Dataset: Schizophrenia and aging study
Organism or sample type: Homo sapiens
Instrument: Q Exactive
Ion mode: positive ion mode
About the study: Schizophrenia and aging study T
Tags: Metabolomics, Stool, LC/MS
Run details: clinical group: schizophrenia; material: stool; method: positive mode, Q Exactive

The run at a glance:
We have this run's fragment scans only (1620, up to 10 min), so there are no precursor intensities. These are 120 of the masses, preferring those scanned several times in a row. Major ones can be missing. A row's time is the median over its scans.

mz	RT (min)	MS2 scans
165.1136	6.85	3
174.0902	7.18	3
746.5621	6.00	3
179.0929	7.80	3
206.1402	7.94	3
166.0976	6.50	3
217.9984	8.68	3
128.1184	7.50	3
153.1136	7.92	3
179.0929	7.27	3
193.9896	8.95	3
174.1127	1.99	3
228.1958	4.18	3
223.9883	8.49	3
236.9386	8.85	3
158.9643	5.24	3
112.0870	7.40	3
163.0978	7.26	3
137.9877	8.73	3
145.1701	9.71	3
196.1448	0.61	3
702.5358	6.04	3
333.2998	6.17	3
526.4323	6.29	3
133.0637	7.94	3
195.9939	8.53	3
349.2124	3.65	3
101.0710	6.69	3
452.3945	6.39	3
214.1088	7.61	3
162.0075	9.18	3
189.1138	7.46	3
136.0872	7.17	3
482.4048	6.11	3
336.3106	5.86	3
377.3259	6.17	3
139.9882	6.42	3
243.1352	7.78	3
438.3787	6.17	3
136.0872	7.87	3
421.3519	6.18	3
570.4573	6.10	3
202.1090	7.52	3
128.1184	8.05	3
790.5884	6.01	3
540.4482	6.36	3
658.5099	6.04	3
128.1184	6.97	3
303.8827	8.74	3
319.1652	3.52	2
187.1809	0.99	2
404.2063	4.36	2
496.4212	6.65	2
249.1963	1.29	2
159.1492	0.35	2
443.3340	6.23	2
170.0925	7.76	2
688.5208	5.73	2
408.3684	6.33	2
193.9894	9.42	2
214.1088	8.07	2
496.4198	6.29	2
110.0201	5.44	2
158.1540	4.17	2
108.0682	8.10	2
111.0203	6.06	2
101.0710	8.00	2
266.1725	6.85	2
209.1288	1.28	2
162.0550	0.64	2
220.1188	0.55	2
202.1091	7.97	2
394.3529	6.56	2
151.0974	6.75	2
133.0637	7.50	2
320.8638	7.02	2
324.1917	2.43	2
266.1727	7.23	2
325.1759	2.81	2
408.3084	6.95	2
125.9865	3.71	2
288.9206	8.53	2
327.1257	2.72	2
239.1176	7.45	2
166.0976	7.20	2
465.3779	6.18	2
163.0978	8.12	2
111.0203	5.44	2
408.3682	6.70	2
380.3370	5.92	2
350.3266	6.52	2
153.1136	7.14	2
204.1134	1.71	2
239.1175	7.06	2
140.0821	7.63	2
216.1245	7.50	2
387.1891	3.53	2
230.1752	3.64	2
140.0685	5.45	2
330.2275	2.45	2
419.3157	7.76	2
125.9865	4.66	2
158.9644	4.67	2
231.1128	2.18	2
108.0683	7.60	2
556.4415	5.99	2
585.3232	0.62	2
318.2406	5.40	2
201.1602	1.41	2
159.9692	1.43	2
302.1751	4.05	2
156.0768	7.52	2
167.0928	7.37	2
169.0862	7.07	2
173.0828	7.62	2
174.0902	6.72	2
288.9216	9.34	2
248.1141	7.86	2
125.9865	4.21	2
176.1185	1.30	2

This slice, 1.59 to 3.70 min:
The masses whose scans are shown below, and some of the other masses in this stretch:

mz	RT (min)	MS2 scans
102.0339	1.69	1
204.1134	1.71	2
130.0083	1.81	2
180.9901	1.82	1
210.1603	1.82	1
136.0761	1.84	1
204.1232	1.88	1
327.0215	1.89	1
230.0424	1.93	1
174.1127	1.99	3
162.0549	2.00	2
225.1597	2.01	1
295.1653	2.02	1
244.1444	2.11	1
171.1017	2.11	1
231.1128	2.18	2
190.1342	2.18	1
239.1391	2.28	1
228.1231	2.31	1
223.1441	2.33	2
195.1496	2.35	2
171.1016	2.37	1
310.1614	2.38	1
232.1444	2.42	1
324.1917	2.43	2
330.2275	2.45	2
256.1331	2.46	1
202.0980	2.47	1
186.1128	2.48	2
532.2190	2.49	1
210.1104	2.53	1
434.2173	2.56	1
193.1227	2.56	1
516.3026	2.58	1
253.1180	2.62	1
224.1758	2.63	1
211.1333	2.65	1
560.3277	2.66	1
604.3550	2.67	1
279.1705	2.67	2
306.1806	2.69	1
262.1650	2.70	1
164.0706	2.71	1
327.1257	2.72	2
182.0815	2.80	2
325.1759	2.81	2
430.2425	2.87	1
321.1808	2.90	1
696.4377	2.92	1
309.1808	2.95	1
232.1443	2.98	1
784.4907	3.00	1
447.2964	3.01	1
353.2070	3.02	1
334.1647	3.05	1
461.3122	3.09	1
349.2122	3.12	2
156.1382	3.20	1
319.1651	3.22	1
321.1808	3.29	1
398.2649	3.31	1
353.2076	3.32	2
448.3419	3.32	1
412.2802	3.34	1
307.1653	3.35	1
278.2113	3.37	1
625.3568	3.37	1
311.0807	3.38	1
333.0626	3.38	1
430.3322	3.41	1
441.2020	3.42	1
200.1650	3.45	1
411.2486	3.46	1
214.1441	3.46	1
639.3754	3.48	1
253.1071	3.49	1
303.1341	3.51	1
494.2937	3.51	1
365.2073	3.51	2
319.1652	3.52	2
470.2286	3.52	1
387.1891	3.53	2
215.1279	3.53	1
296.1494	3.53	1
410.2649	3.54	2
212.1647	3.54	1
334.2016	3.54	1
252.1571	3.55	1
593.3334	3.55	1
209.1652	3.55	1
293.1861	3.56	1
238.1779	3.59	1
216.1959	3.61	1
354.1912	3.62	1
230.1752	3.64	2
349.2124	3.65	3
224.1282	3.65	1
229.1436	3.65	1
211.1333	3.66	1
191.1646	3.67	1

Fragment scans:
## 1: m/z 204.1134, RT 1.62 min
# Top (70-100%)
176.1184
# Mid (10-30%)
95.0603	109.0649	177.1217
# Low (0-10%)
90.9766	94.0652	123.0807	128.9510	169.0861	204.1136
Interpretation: Best ion formula, uncertain: C11H14N3O+. The call may need more than this one scan.
Peaks: 94.0652 C6H8N+; 95.0603 C5H7N2+; 109.0649 C7H9O+ loss of C4H5N3; 123.0807 C8H11O+ loss of C3H3N3; 176.1184 C10H14N3+ loss of CO; 204.1136 precursor

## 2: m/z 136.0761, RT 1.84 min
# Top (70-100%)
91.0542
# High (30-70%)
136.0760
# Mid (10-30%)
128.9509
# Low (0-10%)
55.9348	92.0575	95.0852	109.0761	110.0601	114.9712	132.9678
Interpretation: The ion is C8H10NO+. This scan alone may not settle the call.
Peaks: 91.0542 C7H7+ loss of CH3NO; 136.0760 precursor

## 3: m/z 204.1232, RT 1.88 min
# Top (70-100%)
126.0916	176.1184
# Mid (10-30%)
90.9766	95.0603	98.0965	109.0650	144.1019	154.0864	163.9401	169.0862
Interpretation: The ion is C9H18NO4+.
Peaks: 98.0965 C6H12N+; 109.0650 C7H9O+; 126.0916 C7H12NO+ loss of C2H6O3; 144.1019 C7H14NO2+ loss of C2H4O2; 154.0864 C8H12NO2+; 169.0862 C9H13O3+ loss of H2O + NH3

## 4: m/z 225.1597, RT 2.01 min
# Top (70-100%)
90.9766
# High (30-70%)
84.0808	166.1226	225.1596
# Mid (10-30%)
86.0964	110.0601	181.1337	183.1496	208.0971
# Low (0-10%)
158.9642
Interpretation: C12H21N2O2+; most likely C12H17NO2 as [M+NH4]+. No structure assigned. Likely class: Phenols. This scan alone may not settle the call.
Peaks: 84.0808 C5H10N+; 86.0964 C5H12N+; 110.0601 C6H8NO+; 166.1226 C10H16NO+ loss of C2H5NO; 181.1337 C10H17N2O+ loss of C2H4O; 183.1496 C10H19N2O+ loss of C2H2O; 225.1596 precursor

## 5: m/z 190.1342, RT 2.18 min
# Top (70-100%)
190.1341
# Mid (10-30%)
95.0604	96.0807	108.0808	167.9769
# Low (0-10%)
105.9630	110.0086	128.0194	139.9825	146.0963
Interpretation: Best ion formula, uncertain: C11H16N3+. The call may need more than this one scan.
Peaks: 95.0604 C5H7N2+ loss of C6H9N; 96.0807 C6H10N+ loss of C5H6N2; 108.0808 C7H10N+ loss of C4H6N2; 146.0963 C10H12N+ loss of CH4N2; 190.1341 precursor
Possible structures for C11H15N3 [M+H]+ (probability): 5-[2-(2,5-dimethylpyrrol-1-yl)ethyl]-1H-imidazole, Cc1ccc(C)n1CCc1cnc[nH]1, p=0.30; not listed, p=0.70

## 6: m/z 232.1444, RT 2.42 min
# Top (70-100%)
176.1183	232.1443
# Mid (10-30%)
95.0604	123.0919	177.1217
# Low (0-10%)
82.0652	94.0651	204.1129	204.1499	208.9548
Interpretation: Best ion formula, uncertain: C13H18N3O+.
Peaks: 82.0652 C5H8N+; 94.0651 C6H8N+; 95.0604 C5H7N2+; 123.0919 C7H11N2+; 176.1183 C10H14N3+ loss of C3H4O; 204.1129 C11H14N3O+ loss of C2H4; 204.1499 C12H18N3+ loss of CO; 232.1443 precursor

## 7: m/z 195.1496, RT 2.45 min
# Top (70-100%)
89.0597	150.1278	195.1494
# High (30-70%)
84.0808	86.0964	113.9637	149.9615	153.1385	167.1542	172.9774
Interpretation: Best ion formula, uncertain: C11H19N2O+. The call may need more than this one scan.
Peaks: 84.0808 C5H10N+; 86.0964 C5H12N+; 150.1278 C10H16N+ loss of CH3NO; 153.1385 C9H17N2+ loss of C2H2O; 167.1542 C10H19N2+ loss of CO; 195.1494 precursor

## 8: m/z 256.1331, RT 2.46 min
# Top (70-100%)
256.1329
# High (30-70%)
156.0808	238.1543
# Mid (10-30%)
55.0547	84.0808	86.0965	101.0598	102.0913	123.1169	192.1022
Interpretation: Best ion formula, uncertain: C16H18NO2+.
Peaks: 55.0547 C4H7+; 84.0808 C5H10N+; 86.0965 C5H12N+; 101.0598 C5H9O2+; 102.0913 C5H12NO+; 156.0808 C11H10N+; 192.1022 C11H14NO2+ loss of C5H4; 256.1329 precursor

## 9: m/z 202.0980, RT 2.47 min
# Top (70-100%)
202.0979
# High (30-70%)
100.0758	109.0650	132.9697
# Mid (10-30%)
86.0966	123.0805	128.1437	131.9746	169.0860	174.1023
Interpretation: Best ion formula, uncertain: C11H12N3O+. Possibly formed in the source.

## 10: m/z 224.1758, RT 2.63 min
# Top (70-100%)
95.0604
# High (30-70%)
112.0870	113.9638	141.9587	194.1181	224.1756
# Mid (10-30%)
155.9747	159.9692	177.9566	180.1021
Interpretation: Likely N-[2-(1H-imidazol-5-yl)ethyl]heptanamide, CCCCCCC(=O)NCCc1cnc[nH]1 or a close isomer (C12H21N3O, [M+H]+).
Peaks: 95.0604 C5H7N2+; 112.0870 C5H10N3+; 224.1756 precursor

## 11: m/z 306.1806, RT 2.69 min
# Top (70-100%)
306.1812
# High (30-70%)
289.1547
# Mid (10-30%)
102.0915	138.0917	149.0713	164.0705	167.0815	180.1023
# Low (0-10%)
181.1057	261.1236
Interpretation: Best ion formula, uncertain: C16H24N3O3+.
Peaks: 102.0915 C5H12NO+; 138.0917 C8H12NO+; 149.0713 C8H9N2O+; 164.0705 C9H10NO2+; 167.0815 C8H11N2O2+; 180.1023 C10H14NO2+; 261.1236 C14H17N2O3+ loss of C2H7N; 289.1547 C16H21N2O3+ loss of NH3; 306.1812 precursor

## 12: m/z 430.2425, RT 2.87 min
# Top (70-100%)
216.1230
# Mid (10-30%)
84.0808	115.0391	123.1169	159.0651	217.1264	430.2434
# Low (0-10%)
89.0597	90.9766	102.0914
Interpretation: Likely COC(=O)CCC(=O)OCCN1C(C)(C)CC(OC(=O)CCC(=O)OC)CC1(C)C (C21H35NO8, [M+H]+). Likely class: Carboxylic acids and derivatives.
Peaks: 84.0808 C5H10N+ tetrahydropyridinium (piperidine type); 89.0597 C4H9O2+ (piece *CCC(=O)OC); 102.0914 C5H12NO+; 115.0391 C5H7O3+ (piece *C(=O)CCC(=O)OC); 123.1169 C9H15+; 159.0651 C7H11O4+ (piece *CCOC(=O)CCC(=O)OC); 216.1230 C10H18NO4+; 430.2434 precursor
Possible structures for C21H35NO8 [M+H]+ (probability): COC(=O)CCC(=O)OCCN1C(C)(C)CC(OC(=O)CCC(=O)OC)CC1(C)C, p=0.77; not listed, p=0.23

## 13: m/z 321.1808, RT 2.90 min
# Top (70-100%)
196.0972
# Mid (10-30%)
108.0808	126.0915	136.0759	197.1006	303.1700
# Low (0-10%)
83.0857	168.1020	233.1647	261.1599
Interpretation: Best ion formula, uncertain: C17H25N2O4+.
Peaks: 83.0857 C6H11+; 108.0808 C7H10N+; 126.0915 C7H12NO+; 136.0759 C8H10NO+; 168.1020 C9H14NO2+; 196.0972 C10H14NO3+; 233.1647 C14H21N2O+ loss of C3H4O3; 261.1599 C15H21N2O2+ loss of C2H4O2; 303.1700 C17H23N2O3+ loss of H2O

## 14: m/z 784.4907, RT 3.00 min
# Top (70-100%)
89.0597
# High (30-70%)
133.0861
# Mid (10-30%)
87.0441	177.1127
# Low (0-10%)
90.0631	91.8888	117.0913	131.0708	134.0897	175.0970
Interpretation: Likely HO-PEG17-OH, OCCOCCOCCOCCOCCOCCOCCOCCOCCOCCOCCOCCOCCOCCOCCOCCOCCO (C34H70O18, [M+NH4]+). Likely class: Organooxygen compounds.
Peaks: 87.0441 C4H7O2+; 89.0597 C4H9O2+ (piece *CCOCCO); 131.0708 C6H11O3+; 133.0861 C6H13O3+ (piece *CCOCCOCCO); 177.1127 C8H17O4+ (piece *CCOCCOCCOCCO)
Possible structures for C34H70O18 [M+NH4]+ (probability): HO-PEG17-OH, OCCOCCOCCOCCOCCOCCOCCOCCOCCOCCOCCOCCOCCOCCOCCOCCOCCO, p=0.86; not listed, p=0.14

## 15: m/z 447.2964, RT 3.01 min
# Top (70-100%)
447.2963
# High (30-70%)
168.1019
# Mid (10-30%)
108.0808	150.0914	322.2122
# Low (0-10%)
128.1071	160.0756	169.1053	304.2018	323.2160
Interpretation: Best ion formula, uncertain: C24H39N4O4+.
Peaks: 108.0808 C7H10N+; 128.1071 C7H14NO+; 150.0914 C9H12NO+; 160.0756 C10H10NO+; 168.1019 C9H14NO2+; 304.2018 C17H26N3O2+; 322.2122 C17H28N3O3+; 447.2963 precursor

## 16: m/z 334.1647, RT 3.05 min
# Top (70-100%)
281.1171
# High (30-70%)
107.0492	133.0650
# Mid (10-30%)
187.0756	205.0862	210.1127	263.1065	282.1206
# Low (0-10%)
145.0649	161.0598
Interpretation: The ion is C18H24NO5+.
Peaks: 107.0492 C7H7O+; 133.0650 C9H9O+; 145.0649 C10H9O+; 161.0598 C10H9O2+; 187.0756 C12H11O2+; 205.0862 C12H13O3+; 210.1127 C11H16NO3+; 263.1065 C18H15O2+; 281.1171 C18H17O3+ loss of 2 H2O + NH3

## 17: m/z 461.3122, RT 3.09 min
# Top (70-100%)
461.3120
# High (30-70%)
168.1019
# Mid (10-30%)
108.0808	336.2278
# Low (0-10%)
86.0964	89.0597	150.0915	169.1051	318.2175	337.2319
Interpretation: Ranked ion formulas (unconfirmed): C25H41N4O4+, score 0.53. If right, neutral C25H40N4O4, [M+H]+. Under C25H41N4O4+: fragment formulas: 336.2278 C18H30N3O3+, 318.2175 C18H28N3O2+, 168.1019 C9H14NO2+, 150.0915 C9H12NO+, 108.0808 C7H10N+, 86.0964 C5H12N+. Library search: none.

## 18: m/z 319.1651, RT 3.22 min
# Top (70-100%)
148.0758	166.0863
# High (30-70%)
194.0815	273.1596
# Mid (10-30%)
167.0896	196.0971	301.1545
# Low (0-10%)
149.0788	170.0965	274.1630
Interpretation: C17H23N2O4+; most likely C17H22N2O4 as [M+H]+. No structure assigned.
Peaks: 148.0758 C9H10NO+; 166.0863 C9H12NO2+; 170.0965 C12H12N+; 194.0815 C10H12NO3+; 196.0971 C10H14NO3+; 273.1596 C16H21N2O2+ loss of CH2O2; 301.1545 C17H21N2O3+ loss of H2O

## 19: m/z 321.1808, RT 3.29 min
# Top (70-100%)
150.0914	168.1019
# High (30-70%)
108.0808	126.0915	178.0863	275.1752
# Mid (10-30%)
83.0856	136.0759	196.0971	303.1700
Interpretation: C17H25N2O4+; most likely C17H24N2O4 as [M+H]+. No structure assigned.
Peaks: 83.0856 C6H11+; 108.0808 C7H10N+; 126.0915 C7H12NO+; 136.0759 C8H10NO+; 150.0914 C9H12NO+; 168.1019 C9H14NO2+; 178.0863 C10H12NO2+; 196.0971 C10H14NO3+; 275.1752 C16H23N2O2+ loss of CH2O2; 303.1700 C17H23N2O3+ loss of H2O

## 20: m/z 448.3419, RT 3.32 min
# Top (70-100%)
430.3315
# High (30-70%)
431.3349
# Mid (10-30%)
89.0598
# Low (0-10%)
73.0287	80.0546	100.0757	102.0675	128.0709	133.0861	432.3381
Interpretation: The ion is C27H46NO4+. Likely class: Steroids and steroid derivatives.
Peaks: 128.0709 C6H10NO2+; 430.3315 C27H44NO3+ loss of H2O

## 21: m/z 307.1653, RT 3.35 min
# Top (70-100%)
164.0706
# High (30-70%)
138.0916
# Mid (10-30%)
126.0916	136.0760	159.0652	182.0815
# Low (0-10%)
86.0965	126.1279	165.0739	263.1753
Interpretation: The ion is C16H23N2O4+. This scan alone may not settle the call.
Peaks: 86.0965 C5H12N+; 126.0916 C7H12NO+; 126.1279 C8H16N+; 136.0760 C8H10NO+; 138.0916 C8H12NO+; 159.0652 C7H11O4+; 164.0706 C9H10NO2+; 182.0815 C9H12NO3+; 263.1753 C15H23N2O2+ loss of CO2

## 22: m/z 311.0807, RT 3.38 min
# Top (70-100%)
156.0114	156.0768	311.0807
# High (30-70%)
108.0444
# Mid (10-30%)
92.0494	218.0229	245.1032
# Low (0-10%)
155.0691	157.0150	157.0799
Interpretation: Sulfadimethoxine, C12H14N4O4S, [M+H]+, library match (level 2). SMILES COc1cc(NS(=O)(=O)c2ccc(N)cc2)nc(OC)n1 Could also be Sulfadoxine (COc1ncnc(NS(=O)(=O)c2ccc(N)cc2)c1OC). Class: Benzene and substituted derivatives.
Peaks: 92.0494 C6H6N+; 108.0444 C6H6NO+; 156.0114 C6H6NO2S+; 156.0768 C6H10N3O2+; 218.0229 C6H8N3O4S+ loss of C6H7N; 245.1032 C12H13N4O2+ loss of H2O2S; 311.0807 precursor

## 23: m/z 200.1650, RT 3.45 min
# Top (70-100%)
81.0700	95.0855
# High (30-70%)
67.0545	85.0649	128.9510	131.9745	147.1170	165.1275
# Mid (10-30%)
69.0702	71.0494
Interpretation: The ion is C11H22NO2+.
Peaks: 67.0545 C5H7+; 69.0702 C5H9+; 71.0494 C4H7O+; 81.0700 C6H9+; 85.0649 C5H9O+; 95.0855 C7H11+; 147.1170 C11H15+ loss of 2 H2O + NH3; 165.1275 C11H17O+ loss of H2O + NH3

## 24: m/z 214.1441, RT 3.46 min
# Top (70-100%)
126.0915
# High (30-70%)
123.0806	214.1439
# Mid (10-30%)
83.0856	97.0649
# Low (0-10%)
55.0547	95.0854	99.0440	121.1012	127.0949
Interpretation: The ion is C11H20NO3+.
Peaks: 55.0547 C4H7+; 83.0856 C6H11+; 97.0649 C6H9O+; 123.0806 C8H11O+ loss of C3H9NO2; 126.0915 C7H12NO+ loss of C4H8O2; 214.1439 precursor

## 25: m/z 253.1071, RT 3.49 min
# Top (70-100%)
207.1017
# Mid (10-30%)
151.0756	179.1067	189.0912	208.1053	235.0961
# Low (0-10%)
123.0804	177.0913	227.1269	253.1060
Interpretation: C13H17O5+; most likely C13H16O5 as [M+H]+. No structure assigned.
Peaks: 123.0804 C8H11O+; 151.0756 C9H11O2+; 177.0913 C11H13O2+ loss of C2H4O3; 179.1067 C11H15O2+ loss of C2H2O3; 189.0912 C12H13O2+ loss of CH2O2 + H2O; 207.1017 C12H15O3+ loss of CH2O2; 235.0961 C13H15O4+ loss of H2O; 253.1060 precursor
Possible structures for C13H16O5 [M+H]+ (probability): Calopin, Cc1ccc(C2C(C)COC(=O)C2O)c(O)c1O, p=0.16; not listed, p=0.84

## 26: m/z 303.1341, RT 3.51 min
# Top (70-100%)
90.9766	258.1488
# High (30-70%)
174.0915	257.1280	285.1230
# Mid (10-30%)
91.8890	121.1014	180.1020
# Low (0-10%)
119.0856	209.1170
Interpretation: Best ion formula, uncertain: C16H19N2O4+. Much of the strong signal is not assigned to this ion.

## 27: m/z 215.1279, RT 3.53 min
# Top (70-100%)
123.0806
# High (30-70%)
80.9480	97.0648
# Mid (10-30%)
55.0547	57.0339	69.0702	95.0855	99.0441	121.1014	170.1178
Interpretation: C11H19O4+; most likely C11H18O4 as [M+H]+. No structure assigned.
Peaks: 55.0547 C4H7+; 57.0339 C3H5O+; 69.0702 C5H9+; 95.0855 C7H11+; 97.0648 C6H9O+; 99.0441 C5H7O2+; 121.1014 C9H13+ loss of C2H6O4; 123.0806 C8H11O+ loss of C3H8O3

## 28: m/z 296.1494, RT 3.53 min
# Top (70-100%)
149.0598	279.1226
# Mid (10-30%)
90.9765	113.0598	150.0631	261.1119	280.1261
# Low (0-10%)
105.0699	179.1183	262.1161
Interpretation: C15H22NO5+; most likely C15H18O5 as [M+NH4]+. No structure assigned.
Peaks: 105.0699 C8H9+; 113.0598 C6H9O2+; 149.0598 C9H9O2+; 261.1119 C15H17O4+ loss of H2O + NH3; 279.1226 C15H19O5+ loss of NH3
Possible structures for C15H18O5 [M+NH4]+ (probability): CC(CC(=O)CC(C)c1ccc(C(=O)O)cc1)C(=O)O (in silico), p=0.12; not listed, p=0.88

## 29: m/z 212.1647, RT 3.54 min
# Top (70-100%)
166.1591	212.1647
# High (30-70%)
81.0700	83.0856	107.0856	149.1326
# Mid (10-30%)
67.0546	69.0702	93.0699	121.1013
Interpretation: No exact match. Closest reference: Dodecanedioic acid, O=C(O)CCCCCCCCCCC(=O)O ([M+H-H2O]+ 213.1485), shifted by -0.9840 (+HN -O). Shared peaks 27, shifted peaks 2. Ion formula C12H22NO2+. The formula is firmer than the structure.
Peaks: 67.0546 C5H7+; 69.0702 C5H9+; 81.0700 C6H9+; 83.0856 C6H11+; 93.0699 C7H9+; 107.0856 C8H11+; 121.1013 C9H13+ loss of C3H9NO2; 149.1326 C11H17+ loss of CH5NO2; 166.1591 C11H20N+ loss of CH2O2; 212.1647 precursor

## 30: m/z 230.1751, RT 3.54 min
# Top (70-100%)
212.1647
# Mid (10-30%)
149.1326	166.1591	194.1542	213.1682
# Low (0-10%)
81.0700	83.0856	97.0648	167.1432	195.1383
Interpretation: C12H24NO3+; most likely C12H23NO3 as [M+H]+. No structure assigned. Likely class: Fatty Acyls.
Peaks: 81.0700 C6H9+; 83.0856 C6H11+; 97.0648 C6H9O+; 149.1326 C11H17+; 166.1591 C11H20N+ loss of CH2O2 + H2O; 167.1432 C11H19O+ loss of CH5NO2; 194.1542 C12H20NO+ loss of 2 H2O; 195.1383 C12H19O2+ loss of H2O + NH3; 212.1647 C12H22NO2+ loss of H2O
Possible structures for C12H23NO3 [M+H]+ (probability): 12-amino-12-oxododecanoic acid, NC(=O)CCCCCCCCCCC(=O)O (in silico), p=0.21; not listed, p=0.79

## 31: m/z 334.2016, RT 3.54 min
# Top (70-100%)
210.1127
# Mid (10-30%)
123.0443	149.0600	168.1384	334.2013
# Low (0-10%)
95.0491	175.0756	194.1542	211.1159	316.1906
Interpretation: The ion is C19H28NO4+.
Peaks: 95.0491 C6H7O+; 123.0443 C7H7O2+; 149.0600 C9H9O2+; 168.1384 C10H18NO+; 175.0756 C11H11O2+; 194.1542 C12H20NO+; 210.1127 C11H16NO3+; 316.1906 C19H26NO3+ loss of H2O; 334.2013 precursor

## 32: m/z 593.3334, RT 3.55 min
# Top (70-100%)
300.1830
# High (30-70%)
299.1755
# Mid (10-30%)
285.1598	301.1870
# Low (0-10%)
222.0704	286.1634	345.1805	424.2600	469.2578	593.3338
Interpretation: C33H45N4O6+; most likely C33H44N4O6 as [M+H]+. No structure assigned. Likely class: Tetrapyrroles and derivatives.
Peaks: 285.1598 C17H21N2O2+; 299.1755 C18H23N2O2+; 300.1830 C18H24N2O2+•; 345.1805 C19H25N2O4+; 424.2600 C25H34N3O3+; 593.3338 precursor
Possible structures for C33H44N4O6 [M+H]+ (probability): Urobilinogen, CCC1=C(C)C(Cc2[nH]c(Cc3[nH]c(CC4NC(=O)C(C)=C4CC)c(C)c3CCC(=O)O)c(CCC(=O)O)c2C)NC1=O, p=0.49; CCC=C(C)C(Cc1[nH]c(C=C2N=C(CC3NC(=O)C(C)=C3CC)C(C)=C2CCC(=O)O)c(CCC(=O)O)c1C)NC=O, p=0.04; not listed, p=0.47

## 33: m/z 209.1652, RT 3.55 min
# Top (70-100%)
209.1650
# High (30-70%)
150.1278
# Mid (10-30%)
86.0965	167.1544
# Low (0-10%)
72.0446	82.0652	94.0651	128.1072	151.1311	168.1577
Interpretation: The ion is C12H21N2O+.
Peaks: 72.0446 C3H6NO+; 82.0652 C5H8N+; 86.0965 C5H12N+; 94.0651 C6H8N+; 128.1072 C7H14NO+ loss of C5H7N; 150.1278 C10H16N+ loss of C2H5NO; 167.1544 C10H19N2+ loss of C2H2O; 209.1650 precursor

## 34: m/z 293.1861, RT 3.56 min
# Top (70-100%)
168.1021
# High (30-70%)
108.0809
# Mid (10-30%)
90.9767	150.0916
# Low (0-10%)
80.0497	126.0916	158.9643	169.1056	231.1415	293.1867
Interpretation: The ion is C16H25N2O3+.
Peaks: 80.0497 C5H6N+; 108.0809 C7H10N+; 126.0916 C7H12NO+; 150.0916 C9H12NO+; 168.1021 C9H14NO2+; 293.1867 precursor

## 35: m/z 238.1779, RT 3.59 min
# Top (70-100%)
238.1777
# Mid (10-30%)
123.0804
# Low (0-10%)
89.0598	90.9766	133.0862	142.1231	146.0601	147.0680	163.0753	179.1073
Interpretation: The ion is C12H25NNaO2+. Another ion of the same compound would help confirm this.
Peaks: 123.0804 C8H11O+; 142.1231 C8H16NO+ loss of C4H9NaO; 238.1777 precursor

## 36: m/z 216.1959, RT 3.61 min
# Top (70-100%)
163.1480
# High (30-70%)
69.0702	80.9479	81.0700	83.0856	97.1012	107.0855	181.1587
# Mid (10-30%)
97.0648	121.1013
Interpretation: The ion is C12H26NO2+.
Peaks: 69.0702 C5H9+; 81.0700 C6H9+; 83.0856 C6H11+; 97.0648 C6H9O+; 97.1012 C7H13+; 107.0855 C8H11+; 121.1013 C9H13+; 163.1480 C12H19+ loss of 2 H2O + NH3; 181.1587 C12H21O+ loss of H2O + NH3

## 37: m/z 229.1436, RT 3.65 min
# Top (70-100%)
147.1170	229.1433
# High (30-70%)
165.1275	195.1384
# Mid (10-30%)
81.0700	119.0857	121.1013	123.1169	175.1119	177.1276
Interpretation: The ion is C12H21O4+.
Peaks: 81.0700 C6H9+; 119.0857 C9H11+; 121.1013 C9H13+; 123.1169 C9H15+; 147.1170 C11H15+; 165.1275 C11H17O+ loss of CH2O2 + H2O; 175.1119 C12H15O+ loss of 3 H2O; 229.1433 precursor

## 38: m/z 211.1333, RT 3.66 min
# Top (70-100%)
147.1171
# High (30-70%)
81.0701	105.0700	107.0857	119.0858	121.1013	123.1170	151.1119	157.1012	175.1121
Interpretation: The ion is C12H19O3+.
Peaks: 81.0701 C6H9+; 105.0700 C8H9+; 107.0857 C8H11+; 119.0858 C9H11+ loss of C3H8O3; 121.1013 C9H13+ loss of C3H6O3; 123.1170 C9H15+ loss of C3H4O3; 147.1171 C11H15+ loss of CH2O2 + H2O; 151.1119 C10H15O+ loss of C2H4O2; 157.1012 C12H13+ loss of 3 H2O; 175.1121 C12H15O+ loss of 2 H2O

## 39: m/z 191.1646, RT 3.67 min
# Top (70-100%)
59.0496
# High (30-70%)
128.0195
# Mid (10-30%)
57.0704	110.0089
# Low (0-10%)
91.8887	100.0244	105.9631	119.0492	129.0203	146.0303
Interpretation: C10H23O3+; most likely C10H22O3 as [M+H]+. No structure assigned. Likely class: Organooxygen compounds.
Peaks: 57.0704 C4H9+; 59.0496 C3H7O+
Possible structures for C10H22O3 [M+H]+ (probability): 1-(1-butoxypropan-2-yloxy)propan-2-ol, CCCCOCC(C)OCC(C)O, p=0.27; 2-(2-butoxypropoxy)propan-1-ol, CCCCOC(C)COC(C)CO, p=0.05; 3-(3-butoxypropoxy)propan-1-ol, CCCCOCCCOCCCO (in silico), p=0.03; 1-(2-butoxypropoxy)propan-2-ol, CCCCOC(C)COCC(C)O, p=0.03; not listed, p=0.62

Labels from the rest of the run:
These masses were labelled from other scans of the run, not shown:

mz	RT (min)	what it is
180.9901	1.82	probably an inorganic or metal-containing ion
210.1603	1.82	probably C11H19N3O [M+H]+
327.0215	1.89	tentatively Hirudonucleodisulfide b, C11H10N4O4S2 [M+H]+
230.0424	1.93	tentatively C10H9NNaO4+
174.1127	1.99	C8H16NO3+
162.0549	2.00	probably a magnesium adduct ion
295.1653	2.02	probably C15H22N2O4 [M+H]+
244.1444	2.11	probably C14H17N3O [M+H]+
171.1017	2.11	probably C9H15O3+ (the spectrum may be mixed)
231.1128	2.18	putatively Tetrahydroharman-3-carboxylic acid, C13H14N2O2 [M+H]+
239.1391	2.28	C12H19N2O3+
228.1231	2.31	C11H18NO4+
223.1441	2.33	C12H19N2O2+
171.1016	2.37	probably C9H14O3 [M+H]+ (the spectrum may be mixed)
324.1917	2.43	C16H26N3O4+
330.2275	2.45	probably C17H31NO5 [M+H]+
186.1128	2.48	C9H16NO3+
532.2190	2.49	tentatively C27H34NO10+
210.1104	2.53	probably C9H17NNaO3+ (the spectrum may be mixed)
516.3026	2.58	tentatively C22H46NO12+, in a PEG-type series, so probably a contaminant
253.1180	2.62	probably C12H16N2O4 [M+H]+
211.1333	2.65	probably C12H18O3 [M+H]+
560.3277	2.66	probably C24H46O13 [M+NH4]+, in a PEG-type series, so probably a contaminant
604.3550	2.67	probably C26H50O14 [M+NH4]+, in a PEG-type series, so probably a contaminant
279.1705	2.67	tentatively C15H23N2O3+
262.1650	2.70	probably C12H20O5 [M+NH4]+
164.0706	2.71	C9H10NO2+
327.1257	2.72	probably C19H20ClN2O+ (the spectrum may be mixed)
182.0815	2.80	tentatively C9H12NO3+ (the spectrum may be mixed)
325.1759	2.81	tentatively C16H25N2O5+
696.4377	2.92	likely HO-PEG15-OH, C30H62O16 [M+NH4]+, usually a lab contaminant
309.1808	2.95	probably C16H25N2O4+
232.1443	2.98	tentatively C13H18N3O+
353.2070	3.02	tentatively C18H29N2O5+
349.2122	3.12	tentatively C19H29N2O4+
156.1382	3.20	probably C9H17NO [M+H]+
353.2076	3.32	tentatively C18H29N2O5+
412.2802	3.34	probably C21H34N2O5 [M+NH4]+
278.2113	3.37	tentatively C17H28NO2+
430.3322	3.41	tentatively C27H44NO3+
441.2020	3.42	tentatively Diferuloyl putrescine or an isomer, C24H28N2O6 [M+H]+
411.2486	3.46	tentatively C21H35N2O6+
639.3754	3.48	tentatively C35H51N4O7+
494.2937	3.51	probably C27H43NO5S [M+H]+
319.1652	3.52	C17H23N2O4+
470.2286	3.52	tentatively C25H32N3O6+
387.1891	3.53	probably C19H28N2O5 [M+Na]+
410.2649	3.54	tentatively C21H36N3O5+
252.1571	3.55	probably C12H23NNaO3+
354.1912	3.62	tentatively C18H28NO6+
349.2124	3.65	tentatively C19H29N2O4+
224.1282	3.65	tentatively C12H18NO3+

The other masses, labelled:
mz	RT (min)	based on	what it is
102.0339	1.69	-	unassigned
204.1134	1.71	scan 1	tentatively C11H14N3O+
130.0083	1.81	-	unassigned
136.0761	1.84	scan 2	probably C8H10NO+
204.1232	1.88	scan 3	C9H18NO4+
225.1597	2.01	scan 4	probably C12H17NO2 [M+NH4]+
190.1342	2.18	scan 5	tentatively C11H16N3+
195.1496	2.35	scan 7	tentatively C11H19N2O+
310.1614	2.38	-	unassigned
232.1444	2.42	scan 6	tentatively C13H18N3O+
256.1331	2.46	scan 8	tentatively C16H18NO2+
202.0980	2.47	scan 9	tentatively C11H12N3O+
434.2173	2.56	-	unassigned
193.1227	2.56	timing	probably [M+H-H2O]+ of the molecule that gives 211.1333 (C12H18O3)
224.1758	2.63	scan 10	likely N-[2-(1H-imidazol-5-yl)ethyl]heptanamide or an isomer, C12H21N3O [M+H]+
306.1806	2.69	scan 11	tentatively C16H24N3O3+
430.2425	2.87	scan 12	likely COC(=O)CCC(=O)OCCN1C(C)(C)CC(OC(=O)CCC(=O)OC)CC1(C)C, C21H35NO8 [M+H]+, usually a lab contaminant
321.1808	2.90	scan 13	tentatively C17H25N2O4+
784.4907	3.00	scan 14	likely HO-PEG17-OH, C34H70O18 [M+NH4]+, usually a lab contaminant
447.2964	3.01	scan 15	tentatively C24H39N4O4+
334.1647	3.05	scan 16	C18H24NO5+
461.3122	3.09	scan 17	unassigned
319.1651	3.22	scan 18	probably C17H22N2O4 [M+H]+
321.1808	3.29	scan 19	probably C17H24N2O4 [M+H]+
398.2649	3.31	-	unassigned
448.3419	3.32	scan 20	C27H46NO4+
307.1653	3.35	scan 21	probably C16H23N2O4+
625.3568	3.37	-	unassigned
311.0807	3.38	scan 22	putatively Sulfadimethoxine or an isomer, C12H14N4O4S [M+H]+, often an added standard
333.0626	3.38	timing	probably [M+Na]+ of the molecule that gives 311.0807 (putatively Sulfadimethoxine or an isomer), often an added standard
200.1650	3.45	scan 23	C11H22NO2+
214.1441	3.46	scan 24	C11H20NO3+
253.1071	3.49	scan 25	probably C13H16O5 [M+H]+
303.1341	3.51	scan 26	tentatively C16H19N2O4+ (the spectrum may be mixed)
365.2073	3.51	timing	probably [M+H]+ of the molecule that gives 387.1891 (C19H28N2O5)
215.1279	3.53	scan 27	probably C11H18O4 [M+H]+
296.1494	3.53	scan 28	probably C15H18O5 [M+NH4]+
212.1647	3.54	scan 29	C12H22NO2+
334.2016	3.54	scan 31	C19H28NO4+
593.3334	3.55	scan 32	probably C33H44N4O6 [M+H]+
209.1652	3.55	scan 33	C12H21N2O+
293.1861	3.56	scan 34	C16H25N2O3+
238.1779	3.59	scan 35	probably C12H25NNaO2+
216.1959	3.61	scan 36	C12H26NO2+
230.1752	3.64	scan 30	probably C12H23NO3 [M+H]+
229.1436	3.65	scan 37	C12H21O4+
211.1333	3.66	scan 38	C12H19O3+
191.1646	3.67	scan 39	probably C10H22O3 [M+H]+

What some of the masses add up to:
- At 2.65 min, 2 masses probably come from one molecule, C12H18O3: 211.1333 [M+H]+ and 193.1227 [M+H-H2O]+.
- At 3.38 min, 2 masses probably come from one molecule, putatively Sulfadimethoxine or an isomer (C12H14N4O4S), often an added standard: 311.0807 [M+H]+ and 333.0626 [M+Na]+.
- At 3.53 min, 2 masses probably come from one molecule, C19H28N2O5: 387.1891 [M+Na]+ and 365.2073 [M+H]+.